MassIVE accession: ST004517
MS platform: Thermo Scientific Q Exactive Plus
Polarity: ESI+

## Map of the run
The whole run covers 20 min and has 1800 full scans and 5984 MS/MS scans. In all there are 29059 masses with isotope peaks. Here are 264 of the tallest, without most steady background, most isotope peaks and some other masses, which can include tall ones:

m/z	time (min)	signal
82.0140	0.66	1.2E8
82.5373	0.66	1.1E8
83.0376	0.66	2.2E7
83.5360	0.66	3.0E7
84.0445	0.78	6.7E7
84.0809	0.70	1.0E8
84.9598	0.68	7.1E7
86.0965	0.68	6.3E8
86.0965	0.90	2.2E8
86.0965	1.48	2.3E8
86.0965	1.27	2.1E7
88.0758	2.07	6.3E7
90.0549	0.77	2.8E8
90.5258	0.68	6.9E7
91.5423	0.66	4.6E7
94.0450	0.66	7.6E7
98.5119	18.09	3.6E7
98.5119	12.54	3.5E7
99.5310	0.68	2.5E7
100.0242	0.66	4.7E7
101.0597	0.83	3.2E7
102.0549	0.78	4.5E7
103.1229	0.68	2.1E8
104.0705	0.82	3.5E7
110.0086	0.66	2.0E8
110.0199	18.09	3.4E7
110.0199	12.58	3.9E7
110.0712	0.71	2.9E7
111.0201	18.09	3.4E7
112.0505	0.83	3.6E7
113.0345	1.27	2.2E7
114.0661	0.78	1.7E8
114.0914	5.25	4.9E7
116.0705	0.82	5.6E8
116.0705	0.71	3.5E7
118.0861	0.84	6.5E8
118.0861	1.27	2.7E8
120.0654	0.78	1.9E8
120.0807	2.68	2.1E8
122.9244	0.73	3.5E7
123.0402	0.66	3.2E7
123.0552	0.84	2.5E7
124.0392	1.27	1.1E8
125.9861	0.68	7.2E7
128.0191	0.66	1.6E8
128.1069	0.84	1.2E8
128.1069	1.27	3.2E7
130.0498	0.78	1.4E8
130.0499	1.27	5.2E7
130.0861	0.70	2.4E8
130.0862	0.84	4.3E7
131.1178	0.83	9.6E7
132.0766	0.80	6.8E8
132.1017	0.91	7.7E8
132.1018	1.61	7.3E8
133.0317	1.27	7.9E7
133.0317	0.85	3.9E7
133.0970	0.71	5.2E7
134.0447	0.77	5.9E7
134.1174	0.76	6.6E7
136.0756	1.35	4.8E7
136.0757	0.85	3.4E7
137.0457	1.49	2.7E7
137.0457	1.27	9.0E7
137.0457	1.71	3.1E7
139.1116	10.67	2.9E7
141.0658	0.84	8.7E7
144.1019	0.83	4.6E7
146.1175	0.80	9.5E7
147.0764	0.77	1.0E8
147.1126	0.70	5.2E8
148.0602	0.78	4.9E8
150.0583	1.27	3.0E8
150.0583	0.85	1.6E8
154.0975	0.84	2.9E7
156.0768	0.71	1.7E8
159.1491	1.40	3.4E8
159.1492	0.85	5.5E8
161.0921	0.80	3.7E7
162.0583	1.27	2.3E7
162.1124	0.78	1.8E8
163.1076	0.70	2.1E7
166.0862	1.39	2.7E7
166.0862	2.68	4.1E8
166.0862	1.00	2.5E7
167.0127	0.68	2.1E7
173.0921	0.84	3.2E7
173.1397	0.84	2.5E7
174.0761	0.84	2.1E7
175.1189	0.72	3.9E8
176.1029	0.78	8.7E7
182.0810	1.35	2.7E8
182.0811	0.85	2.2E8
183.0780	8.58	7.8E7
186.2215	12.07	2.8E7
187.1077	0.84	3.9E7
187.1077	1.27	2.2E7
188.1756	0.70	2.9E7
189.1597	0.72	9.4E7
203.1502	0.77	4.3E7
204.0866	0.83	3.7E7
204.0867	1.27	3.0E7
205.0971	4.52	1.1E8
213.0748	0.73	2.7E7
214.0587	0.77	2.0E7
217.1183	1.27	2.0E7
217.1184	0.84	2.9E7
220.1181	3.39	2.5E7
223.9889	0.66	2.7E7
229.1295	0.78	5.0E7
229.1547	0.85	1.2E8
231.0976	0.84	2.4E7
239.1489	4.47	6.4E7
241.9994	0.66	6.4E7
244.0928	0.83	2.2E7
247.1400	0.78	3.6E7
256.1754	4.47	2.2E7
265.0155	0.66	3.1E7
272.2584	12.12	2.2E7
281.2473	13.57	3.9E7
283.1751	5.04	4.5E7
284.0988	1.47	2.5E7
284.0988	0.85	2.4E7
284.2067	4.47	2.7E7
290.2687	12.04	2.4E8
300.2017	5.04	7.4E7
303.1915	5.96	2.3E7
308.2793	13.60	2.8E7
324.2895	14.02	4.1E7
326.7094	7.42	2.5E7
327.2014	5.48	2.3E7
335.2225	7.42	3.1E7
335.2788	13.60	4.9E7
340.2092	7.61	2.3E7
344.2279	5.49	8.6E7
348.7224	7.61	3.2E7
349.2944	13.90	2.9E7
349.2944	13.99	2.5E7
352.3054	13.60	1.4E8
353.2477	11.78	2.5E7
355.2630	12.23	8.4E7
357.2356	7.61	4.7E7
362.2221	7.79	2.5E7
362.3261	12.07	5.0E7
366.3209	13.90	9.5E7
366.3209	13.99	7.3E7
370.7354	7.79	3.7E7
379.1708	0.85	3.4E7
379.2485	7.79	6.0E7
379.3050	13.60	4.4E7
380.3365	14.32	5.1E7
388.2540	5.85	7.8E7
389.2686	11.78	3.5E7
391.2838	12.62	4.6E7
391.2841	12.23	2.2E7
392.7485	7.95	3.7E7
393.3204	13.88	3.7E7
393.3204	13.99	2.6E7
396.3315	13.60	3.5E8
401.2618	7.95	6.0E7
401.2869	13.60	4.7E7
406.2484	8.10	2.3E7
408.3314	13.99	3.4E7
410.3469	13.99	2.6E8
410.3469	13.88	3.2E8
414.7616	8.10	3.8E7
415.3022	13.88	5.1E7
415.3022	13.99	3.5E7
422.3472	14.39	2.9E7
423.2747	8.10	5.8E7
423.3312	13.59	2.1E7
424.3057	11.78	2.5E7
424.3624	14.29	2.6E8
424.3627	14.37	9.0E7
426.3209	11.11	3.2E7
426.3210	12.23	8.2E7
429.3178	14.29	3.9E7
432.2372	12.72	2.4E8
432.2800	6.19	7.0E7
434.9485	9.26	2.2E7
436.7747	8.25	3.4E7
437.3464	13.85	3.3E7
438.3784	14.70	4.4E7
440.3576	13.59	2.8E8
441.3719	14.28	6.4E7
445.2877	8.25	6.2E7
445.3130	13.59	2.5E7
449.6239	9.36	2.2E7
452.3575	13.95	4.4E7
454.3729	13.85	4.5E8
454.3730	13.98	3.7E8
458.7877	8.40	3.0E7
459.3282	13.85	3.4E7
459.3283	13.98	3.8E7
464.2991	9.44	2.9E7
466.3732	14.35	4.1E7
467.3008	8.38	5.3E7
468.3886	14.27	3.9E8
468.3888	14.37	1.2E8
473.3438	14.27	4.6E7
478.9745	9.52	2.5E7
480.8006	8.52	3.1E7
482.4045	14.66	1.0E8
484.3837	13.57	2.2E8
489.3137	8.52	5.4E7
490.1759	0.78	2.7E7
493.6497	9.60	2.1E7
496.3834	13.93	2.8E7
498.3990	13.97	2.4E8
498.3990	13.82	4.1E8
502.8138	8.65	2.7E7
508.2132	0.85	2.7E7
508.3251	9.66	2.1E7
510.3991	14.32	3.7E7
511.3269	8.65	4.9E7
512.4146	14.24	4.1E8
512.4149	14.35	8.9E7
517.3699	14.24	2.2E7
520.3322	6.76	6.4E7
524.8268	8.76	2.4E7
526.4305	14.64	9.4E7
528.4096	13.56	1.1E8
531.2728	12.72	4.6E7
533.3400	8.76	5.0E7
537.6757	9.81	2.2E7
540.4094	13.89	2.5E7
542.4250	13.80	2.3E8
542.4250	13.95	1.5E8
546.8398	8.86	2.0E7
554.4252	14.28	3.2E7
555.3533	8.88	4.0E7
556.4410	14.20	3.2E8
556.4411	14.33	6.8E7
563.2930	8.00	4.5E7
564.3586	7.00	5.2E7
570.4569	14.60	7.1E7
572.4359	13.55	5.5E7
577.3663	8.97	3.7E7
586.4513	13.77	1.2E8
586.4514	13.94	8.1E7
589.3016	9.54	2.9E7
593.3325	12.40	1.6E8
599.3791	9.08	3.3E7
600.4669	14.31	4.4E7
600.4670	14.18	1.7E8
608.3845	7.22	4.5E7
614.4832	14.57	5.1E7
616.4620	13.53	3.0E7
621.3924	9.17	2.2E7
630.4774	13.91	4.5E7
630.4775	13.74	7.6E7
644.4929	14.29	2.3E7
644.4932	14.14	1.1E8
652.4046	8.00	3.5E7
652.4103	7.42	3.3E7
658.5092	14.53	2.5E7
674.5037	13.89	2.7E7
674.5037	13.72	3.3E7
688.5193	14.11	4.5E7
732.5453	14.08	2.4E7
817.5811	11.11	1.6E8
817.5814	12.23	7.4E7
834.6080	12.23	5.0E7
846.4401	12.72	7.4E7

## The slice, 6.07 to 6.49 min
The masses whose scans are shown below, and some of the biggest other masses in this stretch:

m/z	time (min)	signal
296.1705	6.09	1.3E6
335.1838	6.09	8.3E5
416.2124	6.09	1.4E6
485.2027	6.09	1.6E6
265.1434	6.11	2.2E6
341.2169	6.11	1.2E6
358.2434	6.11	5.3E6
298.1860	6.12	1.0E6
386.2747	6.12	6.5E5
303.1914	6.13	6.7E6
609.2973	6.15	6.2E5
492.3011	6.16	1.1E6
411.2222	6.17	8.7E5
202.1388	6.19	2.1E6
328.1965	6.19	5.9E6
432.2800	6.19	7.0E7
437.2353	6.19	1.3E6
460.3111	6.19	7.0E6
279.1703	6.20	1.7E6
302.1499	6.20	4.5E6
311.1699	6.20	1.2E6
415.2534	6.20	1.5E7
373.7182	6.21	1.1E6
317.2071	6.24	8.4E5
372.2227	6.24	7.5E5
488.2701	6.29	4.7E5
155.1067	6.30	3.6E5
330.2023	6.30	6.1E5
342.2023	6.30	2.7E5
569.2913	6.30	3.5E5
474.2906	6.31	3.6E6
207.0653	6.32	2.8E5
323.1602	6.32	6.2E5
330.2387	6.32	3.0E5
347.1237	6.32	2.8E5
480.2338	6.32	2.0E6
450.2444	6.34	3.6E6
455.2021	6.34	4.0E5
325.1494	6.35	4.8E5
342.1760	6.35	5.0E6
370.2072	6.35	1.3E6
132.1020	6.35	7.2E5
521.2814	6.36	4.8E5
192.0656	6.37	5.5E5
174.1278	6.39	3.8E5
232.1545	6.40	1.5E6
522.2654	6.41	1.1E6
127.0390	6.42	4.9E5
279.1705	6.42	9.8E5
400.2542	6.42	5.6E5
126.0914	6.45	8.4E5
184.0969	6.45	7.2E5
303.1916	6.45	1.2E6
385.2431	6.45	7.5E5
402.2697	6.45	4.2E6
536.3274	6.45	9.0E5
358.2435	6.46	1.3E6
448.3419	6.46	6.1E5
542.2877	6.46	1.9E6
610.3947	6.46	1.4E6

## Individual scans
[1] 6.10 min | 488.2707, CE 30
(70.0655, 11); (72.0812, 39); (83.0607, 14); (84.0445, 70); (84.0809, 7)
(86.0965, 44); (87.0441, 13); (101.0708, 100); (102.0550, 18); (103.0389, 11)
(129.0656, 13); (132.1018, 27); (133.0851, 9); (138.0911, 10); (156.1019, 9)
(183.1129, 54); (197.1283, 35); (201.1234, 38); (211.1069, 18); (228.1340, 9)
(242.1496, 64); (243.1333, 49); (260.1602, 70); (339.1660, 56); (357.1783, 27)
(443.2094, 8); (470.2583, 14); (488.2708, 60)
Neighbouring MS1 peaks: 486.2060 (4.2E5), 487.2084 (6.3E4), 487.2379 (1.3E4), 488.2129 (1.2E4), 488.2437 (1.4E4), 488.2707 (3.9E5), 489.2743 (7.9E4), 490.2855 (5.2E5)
Ion C21H38N5O8+, likely [M+H]+ of C21H37N5O8; structure open. (p = 0.98).
Peaks: 70.0655: C4H8N+; 72.0812: C4H10N+; 83.0607: C4H7N2+; 84.0445: C4H6NO+; 84.0809: C5H10N+; 86.0965: C5H12N+; 87.0441: C4H7O2+; 101.0708: C4H9N2O+; 102.0550: C4H8NO2+; 103.0389: C4H7O3+; 129.0656: C5H9N2O2+; 132.1018: C6H14NO2+; 138.0911: C8H12NO+; 156.1019: C8H14NO2+; 183.1129: C9H15N2O2+; 197.1283: C10H17N2O2+; 201.1234: C9H17N2O3+; 211.1069: C10H15N2O3+; 228.1340: C10H18N3O3+; 242.1496: C11H20N3O3+; 243.1333: C11H19N2O4+; 260.1602: C11H22N3O4+; 339.1660: C15H23N4O5+ loss of C6H15NO3; 488.2708: C21H38N5O8+ (precursor)

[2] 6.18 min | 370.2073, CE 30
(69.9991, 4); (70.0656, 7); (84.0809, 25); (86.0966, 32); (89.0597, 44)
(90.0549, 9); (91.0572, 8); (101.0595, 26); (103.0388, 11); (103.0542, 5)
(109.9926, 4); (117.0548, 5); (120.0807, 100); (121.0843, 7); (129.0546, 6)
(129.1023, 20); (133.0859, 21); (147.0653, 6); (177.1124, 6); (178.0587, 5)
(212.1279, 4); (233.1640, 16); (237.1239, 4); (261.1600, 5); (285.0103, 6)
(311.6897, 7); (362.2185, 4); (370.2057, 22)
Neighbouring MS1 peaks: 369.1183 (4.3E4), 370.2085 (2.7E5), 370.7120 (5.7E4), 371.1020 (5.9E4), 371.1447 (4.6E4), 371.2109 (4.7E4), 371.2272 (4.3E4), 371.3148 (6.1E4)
Formula candidates: C15H32NO9+ 0.68. Under C15H32NO9+: peaks explained: 177.1124 C8H17O4+, 147.0653 C6H11O4+, 129.0546 C6H9O3+, 117.0548 C5H9O3+, 103.0542 C8H7+, 103.0388 C4H7O3+, 101.0595 C5H9O2+, 89.0597 C4H9O2+. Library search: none.

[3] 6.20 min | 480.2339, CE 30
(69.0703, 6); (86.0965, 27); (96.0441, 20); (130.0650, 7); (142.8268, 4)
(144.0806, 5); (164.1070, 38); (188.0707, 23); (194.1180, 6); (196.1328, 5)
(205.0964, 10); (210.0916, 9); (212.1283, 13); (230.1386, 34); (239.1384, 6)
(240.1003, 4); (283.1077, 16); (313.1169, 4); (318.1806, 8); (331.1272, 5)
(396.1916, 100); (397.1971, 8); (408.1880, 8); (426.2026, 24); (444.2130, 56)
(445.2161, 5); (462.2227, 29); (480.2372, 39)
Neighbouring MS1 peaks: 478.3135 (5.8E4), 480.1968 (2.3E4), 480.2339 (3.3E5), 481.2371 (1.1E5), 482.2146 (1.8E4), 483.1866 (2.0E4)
Ion C23H34N3O8+, likely [M+H]+ of C23H33N3O8; structure open. (p = 0.91). Class: Carboxylic acids and derivatives.
Peaks: 69.0703: C5H9+; 86.0965: C5H12N+; 96.0441: C5H6NO+; 130.0650: C9H8N+; 144.0806: C10H10N+; 164.1070: C10H14NO+; 188.0707: C11H10NO2+; 194.1180: C11H16NO2+; 196.1328: C11H18NO2+; 205.0964: C11H13N2O2+; 210.0916: C14H12NO+; 212.1283: C11H18NO3+; 230.1386: C11H20NO4+; 239.1384: C12H19N2O3+; 318.1806: C17H24N3O3+ loss of C6H10O5; 396.1916: C22H26N3O4+; 426.2026: C23H28N3O5+ loss of 3 H2O; 444.2130: C23H30N3O6+ loss of 2 H2O; 462.2227: C23H32N3O7+ loss of H2O; 480.2372: C23H34N3O8+ (precursor)
Ranked candidates for C23H33N3O8 [M+H]+: CC(C)CC(NCC(=O)C(O)C(O)C(O)CO)C(=O)NC(Cc1c[nH]c2ccccc12)C(=O)O (in silico) (0.15); CCC(C)C(NCC(=O)C(O)C(O)C(O)CO)C(=O)NC(Cc1c[nH]c2ccccc12)C(=O)O (in silico) (0.04); something else (0.81)

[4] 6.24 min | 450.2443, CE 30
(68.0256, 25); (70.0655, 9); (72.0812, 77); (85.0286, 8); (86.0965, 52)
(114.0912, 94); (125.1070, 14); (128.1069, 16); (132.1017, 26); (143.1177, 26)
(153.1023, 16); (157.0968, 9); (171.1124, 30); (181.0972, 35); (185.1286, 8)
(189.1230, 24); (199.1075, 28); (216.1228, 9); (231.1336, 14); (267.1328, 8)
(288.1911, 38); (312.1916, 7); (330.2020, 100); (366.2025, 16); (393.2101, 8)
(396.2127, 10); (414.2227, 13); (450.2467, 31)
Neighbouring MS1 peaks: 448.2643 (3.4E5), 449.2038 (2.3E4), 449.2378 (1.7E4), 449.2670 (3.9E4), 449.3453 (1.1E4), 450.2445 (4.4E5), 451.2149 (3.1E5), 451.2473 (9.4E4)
Precursor loses 2 H2O to 414.2227, C6H10O5 to 288.1911. Fragments with one fitting formula: 153.1023 C8H13N2O+, 143.1177 C7H15N2O+, 132.1017 C6H14NO2+, 128.1069 C7H14NO+, 125.1070 C7H13N2+, 114.0912 C6H12NO+, 86.0965 C5H12N+, 85.0286 C4H5O2+, 72.0812 C4H10N+, 70.0655 C4H8N+. Commonly read as 86.0965 (leucine or isoleucine immonium), though other structures fit. Formula candidates: C19H36N3O9+ 0.45. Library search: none.

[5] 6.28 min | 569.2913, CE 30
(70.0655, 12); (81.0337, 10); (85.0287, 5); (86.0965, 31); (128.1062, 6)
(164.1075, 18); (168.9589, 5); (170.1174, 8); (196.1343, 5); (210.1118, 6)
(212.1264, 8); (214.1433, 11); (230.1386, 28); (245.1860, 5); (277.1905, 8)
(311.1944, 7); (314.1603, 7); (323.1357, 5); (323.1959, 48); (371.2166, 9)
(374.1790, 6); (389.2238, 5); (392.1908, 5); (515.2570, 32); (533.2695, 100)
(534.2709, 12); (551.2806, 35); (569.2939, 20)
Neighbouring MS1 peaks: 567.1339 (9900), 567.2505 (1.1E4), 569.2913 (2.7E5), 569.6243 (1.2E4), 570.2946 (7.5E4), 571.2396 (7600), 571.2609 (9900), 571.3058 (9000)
Precursor loses H2O to 551.2806, 2 H2O to 533.2695. Fragments with one fitting formula: 170.1174 C9H16NO2+, 164.1075 C10H14NO+, 86.0965 C5H12N+, 81.0337 C5H5O+, 70.0655 C4H8N+. Commonly read as 86.0965 (leucine or isoleucine immonium), though other structures fit. No formula scored well. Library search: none.

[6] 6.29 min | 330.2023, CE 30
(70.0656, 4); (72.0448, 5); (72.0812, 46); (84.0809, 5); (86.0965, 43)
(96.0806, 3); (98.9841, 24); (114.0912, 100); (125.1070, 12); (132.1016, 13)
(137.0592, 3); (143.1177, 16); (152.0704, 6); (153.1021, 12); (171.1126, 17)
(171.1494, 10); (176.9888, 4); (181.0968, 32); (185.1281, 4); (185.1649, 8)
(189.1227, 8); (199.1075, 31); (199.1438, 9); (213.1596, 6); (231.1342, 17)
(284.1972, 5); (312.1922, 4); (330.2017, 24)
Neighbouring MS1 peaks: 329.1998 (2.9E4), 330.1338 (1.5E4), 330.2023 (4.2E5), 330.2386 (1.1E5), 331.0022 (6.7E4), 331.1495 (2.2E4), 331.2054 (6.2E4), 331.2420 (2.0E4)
Composition C15H28N3O5+; not identified further. (p = 1.00).
Peaks: 70.0656: C4H8N+; 72.0448: C3H6NO+; 72.0812: C4H10N+; 84.0809: C5H10N+; 86.0965: C5H12N+; 114.0912: C6H12NO+; 125.1070: C7H13N2+; 132.1016: C6H14NO2+ loss of C9H14N2O3; 143.1177: C7H15N2O+ loss of C8H13NO4; 152.0704: C8H10NO2+ loss of C7H18N2O3; 153.1021: C8H13N2O+ loss of C7H15NO4; 171.1126: C8H15N2O2+ loss of C7H13NO3; 171.1494: C9H19N2O+ loss of C6H9NO4; 181.0968: C9H13N2O2+ loss of C6H15NO3; 185.1281: C9H17N2O2+ loss of C6H11NO3; 185.1649: C10H21N2O+ loss of C5H7NO4; 189.1227: C8H17N2O3+ loss of C7H11NO2; 199.1075: C9H15N2O3+ loss of C6H13NO2; 199.1438: C10H19N2O2+ loss of C5H9NO3; 213.1596: C11H21N2O2+ loss of C4H7NO3; 231.1342: C10H19N2O4+ loss of C5H9NO; 284.1972: C14H26N3O3+ loss of CH2O2; 312.1922: C15H26N3O4+ loss of H2O; 330.2017: C15H28N3O5+ (precursor)

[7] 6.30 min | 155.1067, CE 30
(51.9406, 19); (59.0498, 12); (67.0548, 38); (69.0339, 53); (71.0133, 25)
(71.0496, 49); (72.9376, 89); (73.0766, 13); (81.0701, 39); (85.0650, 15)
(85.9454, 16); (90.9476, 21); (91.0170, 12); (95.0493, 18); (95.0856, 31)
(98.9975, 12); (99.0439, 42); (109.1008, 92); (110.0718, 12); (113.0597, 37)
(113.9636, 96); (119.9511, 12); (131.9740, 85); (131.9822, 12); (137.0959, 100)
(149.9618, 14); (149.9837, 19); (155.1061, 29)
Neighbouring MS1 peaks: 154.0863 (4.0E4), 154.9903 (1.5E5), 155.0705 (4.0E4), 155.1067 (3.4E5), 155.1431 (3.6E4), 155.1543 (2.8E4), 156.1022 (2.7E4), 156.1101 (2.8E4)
Ion C9H15O2+, likely [M+H]+ of C9H14O2; structure open. (p = 0.95).
Peaks: 59.0498: C3H7O+ loss of C6H8O; 67.0548: C5H7+ loss of C4H8O2; 69.0339: C4H5O+ loss of C5H10O; 71.0133: C3H3O2+ loss of C6H12; 71.0496: C4H7O+ loss of C5H8O; 81.0701: C6H9+ loss of C3H6O2; 85.0650: C5H9O+ loss of C4H6O; 95.0493: C6H7O+ loss of C3H8O; 95.0856: C7H11+ loss of C2H4O2; 99.0439: C5H7O2+ loss of C4H8; 109.1008: C8H13+ loss of CH2O2; 113.0597: C6H9O2+ loss of C3H6; 137.0959: C9H13O+ loss of H2O; 155.1061: C9H15O2+ (precursor)

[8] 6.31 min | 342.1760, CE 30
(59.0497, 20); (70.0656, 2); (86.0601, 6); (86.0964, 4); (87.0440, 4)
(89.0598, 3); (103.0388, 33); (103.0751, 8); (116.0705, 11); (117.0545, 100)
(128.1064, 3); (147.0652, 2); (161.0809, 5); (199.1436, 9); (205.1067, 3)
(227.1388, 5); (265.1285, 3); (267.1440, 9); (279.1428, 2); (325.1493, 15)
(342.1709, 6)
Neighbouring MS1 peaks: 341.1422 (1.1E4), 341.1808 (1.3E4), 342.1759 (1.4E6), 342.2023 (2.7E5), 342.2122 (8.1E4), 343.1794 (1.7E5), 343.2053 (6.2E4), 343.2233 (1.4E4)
[M+NH4]+ of C13H24O9; best candidate, uncertain: COC(=O)COCCOCCOCCOCCOCC(=O)O. (p = 0.57). Class: Carboxylic acids and derivatives.
Peaks: 59.0497: C3H7O+; 87.0440: C4H7O2+; 103.0388: C4H7O3+; 103.0751: C5H11O2+; 117.0545: C5H9O3+; 161.0809: C7H13O4+ loss of C6H15NO5; 267.1440: C11H23O7+ loss of C2H5NO2; 325.1493: C13H25O9+ loss of NH3
Ranked candidates for C13H24O9 [M+NH4]+: COC(=O)COCCOCCOCCOCCOCC(=O)O (0.57); something else (0.43)

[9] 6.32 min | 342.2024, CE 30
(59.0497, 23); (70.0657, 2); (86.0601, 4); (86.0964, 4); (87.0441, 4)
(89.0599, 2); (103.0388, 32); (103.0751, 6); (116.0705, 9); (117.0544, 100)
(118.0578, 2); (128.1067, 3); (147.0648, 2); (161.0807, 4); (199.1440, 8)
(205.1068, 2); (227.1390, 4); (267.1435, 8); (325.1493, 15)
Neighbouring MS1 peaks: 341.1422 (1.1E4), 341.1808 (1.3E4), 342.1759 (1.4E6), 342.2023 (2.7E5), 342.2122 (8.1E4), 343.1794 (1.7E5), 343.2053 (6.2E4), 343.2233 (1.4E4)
Ion formula probably C16H28N3O5+. Another ion of the same compound would help confirm this. (p = 0.81) The spectrum may be mixed.
Peaks: 59.0497: C3H7O+; 86.0601: C4H8NO+; 103.0388: C4H7O3+; 103.0751: C5H11O2+; 116.0705: C5H10NO2+; 117.0544: C5H9O3+; 161.0807: C7H13O4+ loss of C9H15N3O; 199.1440: C10H19N2O2+ loss of C6H9NO3; 227.1390: C11H19N2O3+ loss of C5H9NO2

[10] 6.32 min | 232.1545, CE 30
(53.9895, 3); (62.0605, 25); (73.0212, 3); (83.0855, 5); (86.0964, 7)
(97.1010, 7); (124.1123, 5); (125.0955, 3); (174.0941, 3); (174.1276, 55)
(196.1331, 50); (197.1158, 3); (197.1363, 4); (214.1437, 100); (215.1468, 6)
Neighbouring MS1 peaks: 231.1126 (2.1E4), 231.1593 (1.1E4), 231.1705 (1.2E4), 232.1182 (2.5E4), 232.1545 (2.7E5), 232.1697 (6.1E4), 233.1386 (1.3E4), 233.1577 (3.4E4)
Composition C11H22NO4+; not identified further. (p = 1.00).
Peaks: 62.0605: C2H8NO+ loss of C9H14O3; 83.0855: C6H11+ loss of C5H11NO4; 86.0964: C5H12N+ loss of C6H10O4; 97.1010: C7H13+ loss of C4H9NO4; 124.1123: C8H14N+ loss of C3H8O4; 196.1331: C11H18NO2+ loss of 2 H2O; 214.1437: C11H20NO3+ loss of H2O

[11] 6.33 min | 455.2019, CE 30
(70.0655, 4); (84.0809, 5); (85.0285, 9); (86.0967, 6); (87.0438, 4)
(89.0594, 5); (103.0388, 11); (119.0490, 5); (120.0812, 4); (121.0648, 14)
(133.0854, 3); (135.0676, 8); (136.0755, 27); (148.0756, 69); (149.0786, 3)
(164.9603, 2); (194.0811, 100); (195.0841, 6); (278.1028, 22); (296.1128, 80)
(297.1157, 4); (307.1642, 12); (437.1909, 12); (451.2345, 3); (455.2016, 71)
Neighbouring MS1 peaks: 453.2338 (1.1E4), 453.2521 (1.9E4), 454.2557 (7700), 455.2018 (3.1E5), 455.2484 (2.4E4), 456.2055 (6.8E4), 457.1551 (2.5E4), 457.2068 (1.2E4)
Precursor loses H2O to 437.1909. Formula candidates: C21H31N2O9+ 0.74. The first would be C21H30N2O9 as [M+H]+. Under C21H31N2O9+: assigned product ions: 437.1909 C21H29N2O8+, 307.1642 C16H23N2O4+, 296.1128 C14H18NO6+, 278.1028 C14H16NO5+, 194.0811 C10H12NO3+, 148.0756 C9H10NO+, 136.0755 C8H10NO+, 121.0648 C8H9O+, 120.0812 C8H10N+, 119.0490 C8H7O+, 103.0388 C4H7O3+, 89.0594 C4H9O2+, 86.0967 C5H12N+, 85.0285 C4H5O2+, 84.0809 C5H10N+, 70.0655 C4H8N+. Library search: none.

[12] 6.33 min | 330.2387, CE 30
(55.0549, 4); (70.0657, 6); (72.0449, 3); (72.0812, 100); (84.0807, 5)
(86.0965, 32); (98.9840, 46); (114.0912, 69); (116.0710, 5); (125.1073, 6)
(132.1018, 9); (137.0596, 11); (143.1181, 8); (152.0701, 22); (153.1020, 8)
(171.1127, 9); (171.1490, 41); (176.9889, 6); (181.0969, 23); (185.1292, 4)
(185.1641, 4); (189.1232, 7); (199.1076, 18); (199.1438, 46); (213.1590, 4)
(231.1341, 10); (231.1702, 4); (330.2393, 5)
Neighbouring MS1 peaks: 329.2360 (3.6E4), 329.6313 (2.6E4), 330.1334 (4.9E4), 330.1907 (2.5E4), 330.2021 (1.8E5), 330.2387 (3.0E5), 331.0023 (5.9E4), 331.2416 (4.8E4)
Ion formula probably C16H32N3O4+. (p = 0.80) The spectrum may be mixed.
Peaks: 55.0549: C4H7+; 70.0657: C4H8N+; 72.0812: C4H10N+; 84.0807: C5H10N+; 86.0965: C5H12N+; 114.0912: C6H12NO+; 116.0710: C5H10NO2+; 125.1073: C7H13N2+; 132.1018: C6H14NO2+ loss of C10H18N2O2; 137.0596: C8H9O2+; 143.1181: C7H15N2O+ loss of C9H17NO3; 152.0701: C8H10NO2+; 153.1020: C8H13N2O+ loss of C8H19NO3; 171.1127: C8H15N2O2+ loss of C8H17NO2; 171.1490: C9H19N2O+ loss of C7H13NO3; 181.0969: C9H13N2O2+; 189.1232: C8H17N2O3+ loss of C8H15NO; 199.1076: C9H15N2O3+ loss of C7H17NO; 199.1438: C10H19N2O2+ loss of C6H13NO2; 213.1590: C11H21N2O2+ loss of C5H11NO2; 231.1341: C10H19N2O4+ loss of C6H13N; 231.1702: C11H23N2O3+ loss of C5H9NO; 330.2393: C16H32N3O4+ (precursor)
Ranked candidates for C16H31N3O4 [M+H]+: Val-Val-Ile, CCC(C)C(NC(=O)C(NC(=O)C(N)C(C)C)C(C)C)C(=O)O (0.19); Val-Val-Leu, CC(C)CC(NC(=O)C(NC(=O)C(N)C(C)C)C(C)C)C(=O)O (0.04); something else (0.77)

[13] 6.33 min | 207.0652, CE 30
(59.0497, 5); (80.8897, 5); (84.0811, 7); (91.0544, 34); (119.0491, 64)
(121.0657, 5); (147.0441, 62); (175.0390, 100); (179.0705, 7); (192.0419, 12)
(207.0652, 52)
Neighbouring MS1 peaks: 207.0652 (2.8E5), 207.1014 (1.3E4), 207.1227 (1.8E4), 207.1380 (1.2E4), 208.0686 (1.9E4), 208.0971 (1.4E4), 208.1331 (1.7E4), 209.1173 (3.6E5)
[M+H-H2O]+ of Sinapic acid (C11H12O5); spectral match. COc1cc(C=CC(=O)O)cc(OC)c1O. (Phenylpropanoids and polyketides / Cinnamic acids and derivatives).
Peaks: 91.0544: C7H7+ benzyl/tropylium; 119.0491: C8H7O+ loss of C3H4O3; 147.0441: C9H7O2+ coumaroyl acylium; 175.0390: C10H7O3+ loss of CH4O; 179.0705: C10H11O3+ loss of CO; 192.0419: C10H8O4+•; 207.0652: C11H11O4+ (precursor)

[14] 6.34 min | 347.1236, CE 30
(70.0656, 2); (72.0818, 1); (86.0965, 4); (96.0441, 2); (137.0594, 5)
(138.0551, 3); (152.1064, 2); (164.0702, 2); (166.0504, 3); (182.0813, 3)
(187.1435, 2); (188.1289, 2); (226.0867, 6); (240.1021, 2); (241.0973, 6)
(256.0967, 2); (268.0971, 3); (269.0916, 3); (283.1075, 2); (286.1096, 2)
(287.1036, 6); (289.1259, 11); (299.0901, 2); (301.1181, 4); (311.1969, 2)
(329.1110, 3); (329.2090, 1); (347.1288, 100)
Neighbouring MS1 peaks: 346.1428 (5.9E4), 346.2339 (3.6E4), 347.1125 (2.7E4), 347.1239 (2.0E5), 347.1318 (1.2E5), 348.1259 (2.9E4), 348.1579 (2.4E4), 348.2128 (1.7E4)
Precursor loses CH2O2 to 301.1181, C2H4O2 to 287.1036, CH2O2 + H2O to 283.1075. Fragments with one fitting formula: 138.0551 C7H8NO2+, 86.0965 C5H12N+, 70.0656 C4H8N+. Commonly read as 86.0965 (leucine or isoleucine immonium), 70.0656 (proline immonium), though other structures fit. No formula scored well. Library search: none.

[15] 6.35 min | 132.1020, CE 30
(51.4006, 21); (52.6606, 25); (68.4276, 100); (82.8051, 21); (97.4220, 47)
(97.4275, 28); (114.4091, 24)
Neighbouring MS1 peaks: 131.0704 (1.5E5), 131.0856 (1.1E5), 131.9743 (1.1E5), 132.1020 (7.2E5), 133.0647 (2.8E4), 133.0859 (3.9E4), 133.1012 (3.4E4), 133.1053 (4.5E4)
Ion formula probably C6H14NO2+. A better scan would help confirm this. Much of the strong signal is not assigned to this ion.

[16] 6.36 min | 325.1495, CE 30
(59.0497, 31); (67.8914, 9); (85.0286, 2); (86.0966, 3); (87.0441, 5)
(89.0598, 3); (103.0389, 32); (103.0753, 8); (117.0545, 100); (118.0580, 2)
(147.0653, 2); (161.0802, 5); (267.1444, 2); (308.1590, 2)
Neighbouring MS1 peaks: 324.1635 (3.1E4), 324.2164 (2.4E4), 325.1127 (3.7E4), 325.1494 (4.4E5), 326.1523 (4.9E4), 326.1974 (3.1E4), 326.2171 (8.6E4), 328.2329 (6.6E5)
Elutes with scan 8, and together they fit one molecule, C13H24O9, as [M+NH4]+ there and [M+H]+ here. The ion is then C13H25O9+.
Peaks: 59.0497: C3H7O+; 87.0441: C4H7O2+; 103.0389: C4H7O3+; 103.0753: C5H11O2+; 117.0545: C5H9O3+; 161.0802: C7H13O4+ loss of C6H12O5

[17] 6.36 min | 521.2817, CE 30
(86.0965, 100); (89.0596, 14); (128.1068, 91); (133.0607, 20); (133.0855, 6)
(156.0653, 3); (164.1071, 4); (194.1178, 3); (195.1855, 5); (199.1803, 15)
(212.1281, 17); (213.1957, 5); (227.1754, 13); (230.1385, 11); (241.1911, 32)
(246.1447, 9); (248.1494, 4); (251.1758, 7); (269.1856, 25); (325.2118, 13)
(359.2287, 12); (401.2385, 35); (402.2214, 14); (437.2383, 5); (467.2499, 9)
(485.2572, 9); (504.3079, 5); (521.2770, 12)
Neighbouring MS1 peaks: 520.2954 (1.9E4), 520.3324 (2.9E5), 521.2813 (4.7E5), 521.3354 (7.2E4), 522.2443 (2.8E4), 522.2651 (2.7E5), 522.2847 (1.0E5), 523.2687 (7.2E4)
Ion C22H41N4O10+, likely [M+H]+ of C22H40N4O10; structure open. (p = 0.86).
Peaks: 86.0965: C5H12N+; 89.0596: C4H9O2+; 128.1068: C7H14NO+; 133.0607: C4H9N2O3+; 164.1071: C10H14NO+; 195.1855: C12H23N2+; 199.1803: C11H23N2O+; 212.1281: C11H18NO3+; 213.1957: C12H25N2O+; 227.1754: C12H23N2O2+; 230.1385: C11H20NO4+; 241.1911: C13H25N2O2+; 246.1447: C10H20N3O4+; 248.1494: C11H22NO5+; 251.1758: C14H23N2O2+; 269.1856: C14H25N2O3+; 325.2118: C17H29N2O4+ loss of C5H12N2O6; 359.2287: C16H31N4O5+ loss of C6H10O5; 467.2499: C22H35N4O7+ loss of 3 H2O; 521.2770: C22H41N4O10+ (precursor)

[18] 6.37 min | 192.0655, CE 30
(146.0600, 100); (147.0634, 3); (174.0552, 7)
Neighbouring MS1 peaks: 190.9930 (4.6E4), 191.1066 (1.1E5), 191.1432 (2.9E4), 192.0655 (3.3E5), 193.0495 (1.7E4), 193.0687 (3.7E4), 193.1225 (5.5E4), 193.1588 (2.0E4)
[M+H]+ of C10H9NO3, probably (2-oxo-2,3-dihydro-1H-indol-3-yl)acetic acid, O=C(O)CC1C(O)=Nc2ccccc21. (p = 0.78). Class: Indoles and derivatives.
Peaks: 146.0600: C9H8NO+ loss of CH2O2; 174.0552: C10H8NO2+ loss of H2O
Ranked candidates for C10H9NO3 [M+H]+: (2-oxo-2,3-dihydro-1H-indol-3-yl)acetic acid, O=C(O)CC1C(O)=Nc2ccccc21 (0.78); 4-hydroxy-1,2-dihydroquinoline-2-carboxylic acid, O=C(O)C1C=C(O)c2ccccc2N1 (0.03); something else (0.19)

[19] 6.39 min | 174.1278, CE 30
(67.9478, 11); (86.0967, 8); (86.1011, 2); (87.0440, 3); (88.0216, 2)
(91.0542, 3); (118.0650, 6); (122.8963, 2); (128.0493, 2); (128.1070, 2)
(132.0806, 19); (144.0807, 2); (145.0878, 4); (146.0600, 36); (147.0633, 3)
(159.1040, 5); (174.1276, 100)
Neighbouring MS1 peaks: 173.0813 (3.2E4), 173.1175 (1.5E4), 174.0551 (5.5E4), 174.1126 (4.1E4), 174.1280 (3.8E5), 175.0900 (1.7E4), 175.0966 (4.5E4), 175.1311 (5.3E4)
Composition C12H16N+; not identified further.

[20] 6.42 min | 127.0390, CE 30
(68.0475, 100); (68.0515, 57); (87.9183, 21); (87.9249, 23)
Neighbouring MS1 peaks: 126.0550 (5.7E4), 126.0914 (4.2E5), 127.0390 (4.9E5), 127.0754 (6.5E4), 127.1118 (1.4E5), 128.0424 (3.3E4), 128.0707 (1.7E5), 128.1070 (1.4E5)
Ion formula probably C6H7O3+. Much of the strong signal is not assigned to this ion.

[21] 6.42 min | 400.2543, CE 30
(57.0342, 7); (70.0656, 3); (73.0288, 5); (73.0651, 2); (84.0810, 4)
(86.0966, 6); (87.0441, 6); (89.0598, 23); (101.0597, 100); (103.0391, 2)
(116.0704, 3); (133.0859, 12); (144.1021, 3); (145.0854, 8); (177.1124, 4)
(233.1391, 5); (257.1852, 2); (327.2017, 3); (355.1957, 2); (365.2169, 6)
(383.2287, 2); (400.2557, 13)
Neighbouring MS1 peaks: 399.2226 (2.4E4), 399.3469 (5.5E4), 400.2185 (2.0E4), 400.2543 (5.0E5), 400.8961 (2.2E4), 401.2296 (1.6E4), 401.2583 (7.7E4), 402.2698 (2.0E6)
Ion C17H38NO9+, likely [M+NH4]+ of C17H34O9; structure open. (p = 0.98).
Peaks: 57.0342: C3H5O+; 73.0288: C3H5O2+; 87.0441: C4H7O2+; 89.0598: C4H9O2+; 101.0597: C5H9O2+; 145.0854: C7H13O3+; 365.2169: C17H33O8+ loss of H2O + NH3; 400.2557: C17H38NO9+ (precursor)
Ranked candidates for C17H34O9 [M+NH4]+: OCCOCCOCCOCCOCCOCCOCCOCC1CO1 (0.08); CCC(=O)OCCOCCOCCOCCOCCOCCOCCO (in silico) (0.06); CCOC(=O)CCOCCOCCOCCOCCOCCOCCO (0.04); O=CCCOCCOCCOCCOCCOCCOCCOCCO (in silico) (0.04); CC(=O)COCCOCCOCCOCCOCCOCCOCCO (in silico) (0.03); something else (0.75)

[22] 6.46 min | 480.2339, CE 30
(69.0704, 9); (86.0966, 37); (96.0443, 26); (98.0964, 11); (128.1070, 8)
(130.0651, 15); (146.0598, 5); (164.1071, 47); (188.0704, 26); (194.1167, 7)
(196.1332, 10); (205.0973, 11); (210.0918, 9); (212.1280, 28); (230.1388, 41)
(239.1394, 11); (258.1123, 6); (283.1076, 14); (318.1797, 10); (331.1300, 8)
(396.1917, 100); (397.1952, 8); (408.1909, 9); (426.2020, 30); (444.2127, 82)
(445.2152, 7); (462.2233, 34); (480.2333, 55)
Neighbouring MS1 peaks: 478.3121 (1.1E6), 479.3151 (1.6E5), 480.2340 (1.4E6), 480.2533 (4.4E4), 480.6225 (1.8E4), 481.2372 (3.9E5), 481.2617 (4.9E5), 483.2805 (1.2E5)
Ion C23H34N3O8+, likely [M+H]+ of C23H33N3O8; structure open. (p = 0.92). Class: Carboxylic acids and derivatives.
Peaks: 69.0704: C5H9+; 86.0966: C5H12N+; 96.0443: C5H6NO+; 98.0964: C6H12N+; 128.1070: C7H14NO+; 130.0651: C9H8N+; 146.0598: C9H8NO+; 164.1071: C10H14NO+; 188.0704: C11H10NO2+; 194.1167: C11H16NO2+; 196.1332: C11H18NO2+; 205.0973: C11H13N2O2+; 210.0918: C14H12NO+; 212.1280: C11H18NO3+; 230.1388: C11H20NO4+; 239.1394: C12H19N2O3+; 258.1123: C15H16NO3+; 331.1300: C17H19N2O5+ loss of C6H15NO3; 396.1917: C22H26N3O4+; 408.1909: C23H26N3O4+; 426.2020: C23H28N3O5+ loss of 3 H2O; 444.2127: C23H30N3O6+ loss of 2 H2O; 462.2233: C23H32N3O7+ loss of H2O; 480.2333: C23H34N3O8+ (precursor)
Ranked candidates for C23H33N3O8 [M+H]+: CC(C)CC(NCC(=O)C(O)C(O)C(O)CO)C(=O)NC(Cc1c[nH]c2ccccc12)C(=O)O (in silico) (0.15); CCC(C)C(NCC(=O)C(O)C(O)C(O)CO)C(=O)NC(Cc1c[nH]c2ccccc12)C(=O)O (in silico) (0.04); something else (0.81)

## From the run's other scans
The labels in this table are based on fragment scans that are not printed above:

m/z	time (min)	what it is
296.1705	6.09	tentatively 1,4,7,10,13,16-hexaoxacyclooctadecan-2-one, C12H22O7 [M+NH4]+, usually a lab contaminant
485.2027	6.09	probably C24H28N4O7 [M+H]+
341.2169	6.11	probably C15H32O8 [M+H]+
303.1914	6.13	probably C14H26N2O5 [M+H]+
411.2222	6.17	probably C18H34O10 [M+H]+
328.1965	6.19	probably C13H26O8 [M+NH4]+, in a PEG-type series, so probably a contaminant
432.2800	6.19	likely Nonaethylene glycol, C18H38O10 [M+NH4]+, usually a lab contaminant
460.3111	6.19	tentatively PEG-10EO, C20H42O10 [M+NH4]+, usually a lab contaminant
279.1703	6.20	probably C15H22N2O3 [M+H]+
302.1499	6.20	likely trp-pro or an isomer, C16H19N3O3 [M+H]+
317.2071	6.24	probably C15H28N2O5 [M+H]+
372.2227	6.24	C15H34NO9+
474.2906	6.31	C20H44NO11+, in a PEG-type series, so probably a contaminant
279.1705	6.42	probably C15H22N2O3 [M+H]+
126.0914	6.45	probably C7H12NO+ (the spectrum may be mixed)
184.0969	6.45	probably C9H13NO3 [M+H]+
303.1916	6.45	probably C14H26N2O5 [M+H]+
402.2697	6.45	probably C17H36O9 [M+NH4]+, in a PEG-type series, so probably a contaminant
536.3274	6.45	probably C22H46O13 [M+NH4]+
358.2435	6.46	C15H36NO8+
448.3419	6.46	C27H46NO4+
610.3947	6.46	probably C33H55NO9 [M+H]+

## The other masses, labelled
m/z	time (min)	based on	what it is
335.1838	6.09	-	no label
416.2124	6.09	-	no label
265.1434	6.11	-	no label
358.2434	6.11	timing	probably [M+NH4]+ of the molecule that gives 341.2169 (C15H32O8)
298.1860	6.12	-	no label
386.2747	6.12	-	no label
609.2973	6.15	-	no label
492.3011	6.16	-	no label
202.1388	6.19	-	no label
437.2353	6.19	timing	probably [M+Na]+ of the molecule that gives 432.2800 (likely Nonaethylene glycol), usually a lab contaminant
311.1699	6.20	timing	probably [M+H]+ of the molecule that gives 328.1965 (C13H26O8), in a PEG-type series, so probably a contaminant
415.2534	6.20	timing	probably [M+H]+ of the molecule that gives 432.2800 (likely Nonaethylene glycol), usually a lab contaminant
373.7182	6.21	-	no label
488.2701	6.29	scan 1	probably C21H37N5O8 [M+H]+
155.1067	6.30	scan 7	probably C9H14O2 [M+H]+
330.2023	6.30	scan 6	C15H28N3O5+
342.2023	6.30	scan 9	tentatively C16H28N3O5+ (the spectrum may be mixed)
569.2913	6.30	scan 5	no label
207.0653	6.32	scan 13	putatively Sinapic acid, C11H12O5 [M+H-H2O]+
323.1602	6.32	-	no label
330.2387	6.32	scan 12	tentatively C16H32N3O4+ (the spectrum may be mixed)
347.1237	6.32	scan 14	no label
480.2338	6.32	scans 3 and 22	probably C23H33N3O8 [M+H]+
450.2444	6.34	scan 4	no label
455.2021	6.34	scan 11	no label
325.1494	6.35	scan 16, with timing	probably [M+H]+ of the molecule that gives 342.1760 (tentatively COC(=O)COCCOCCOCCOCCOCC(=O)O), usually a lab contaminant
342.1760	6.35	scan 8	tentatively COC(=O)COCCOCCOCCOCCOCC(=O)O, C13H24O9 [M+NH4]+, usually a lab contaminant
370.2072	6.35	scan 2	no label
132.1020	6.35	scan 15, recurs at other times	tentatively C6H14NO2+ (the spectrum may be mixed) (perhaps background, or a peak's tail)
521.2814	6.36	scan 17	probably C22H40N4O10 [M+H]+
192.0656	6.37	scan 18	likely (2-oxo-2,3-dihydro-1H-indol-3-yl)acetic acid, C10H9NO3 [M+H]+
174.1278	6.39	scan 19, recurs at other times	probably C12H16N+ (perhaps background, or a peak's tail)
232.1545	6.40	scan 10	C11H22NO4+
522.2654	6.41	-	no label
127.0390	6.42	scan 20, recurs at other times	tentatively C6H7O3+ (the spectrum may be mixed) (perhaps background, or a peak's tail)
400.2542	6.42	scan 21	probably C17H34O9 [M+NH4]+
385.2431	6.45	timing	probably [M+H]+ of the molecule that gives 402.2697 (C17H36O9), in a PEG-type series, so probably a contaminant
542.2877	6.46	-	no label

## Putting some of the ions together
- At 6.11 min, 2 masses probably come from one molecule, C15H32O8: 341.2169 [M+H]+ and 358.2434 [M+NH4]+.
- At 6.19 min, 3 masses probably come from one molecule, likely Nonaethylene glycol (C18H38O10), usually a lab contaminant: 432.2800 [M+NH4]+, 415.2534 [M+H]+ and 437.2353 [M+Na]+.
- At 6.19 min, 2 masses probably come from one molecule, C13H26O8, in a PEG-type series, so probably a contaminant: 328.1965 [M+NH4]+ and 311.1699 [M+H]+.
- At 6.35 min, 2 masses probably come from one molecule, tentatively COC(=O)COCCOCCOCCOCCOCC(=O)O (C13H24O9), usually a lab contaminant: 342.1760 [M+NH4]+ and 325.1494 [M+H]+.
- At 6.45 min, 2 masses probably come from one molecule, C17H36O9, in a PEG-type series, so probably a contaminant: 402.2697 [M+NH4]+ and 385.2431 [M+H]+.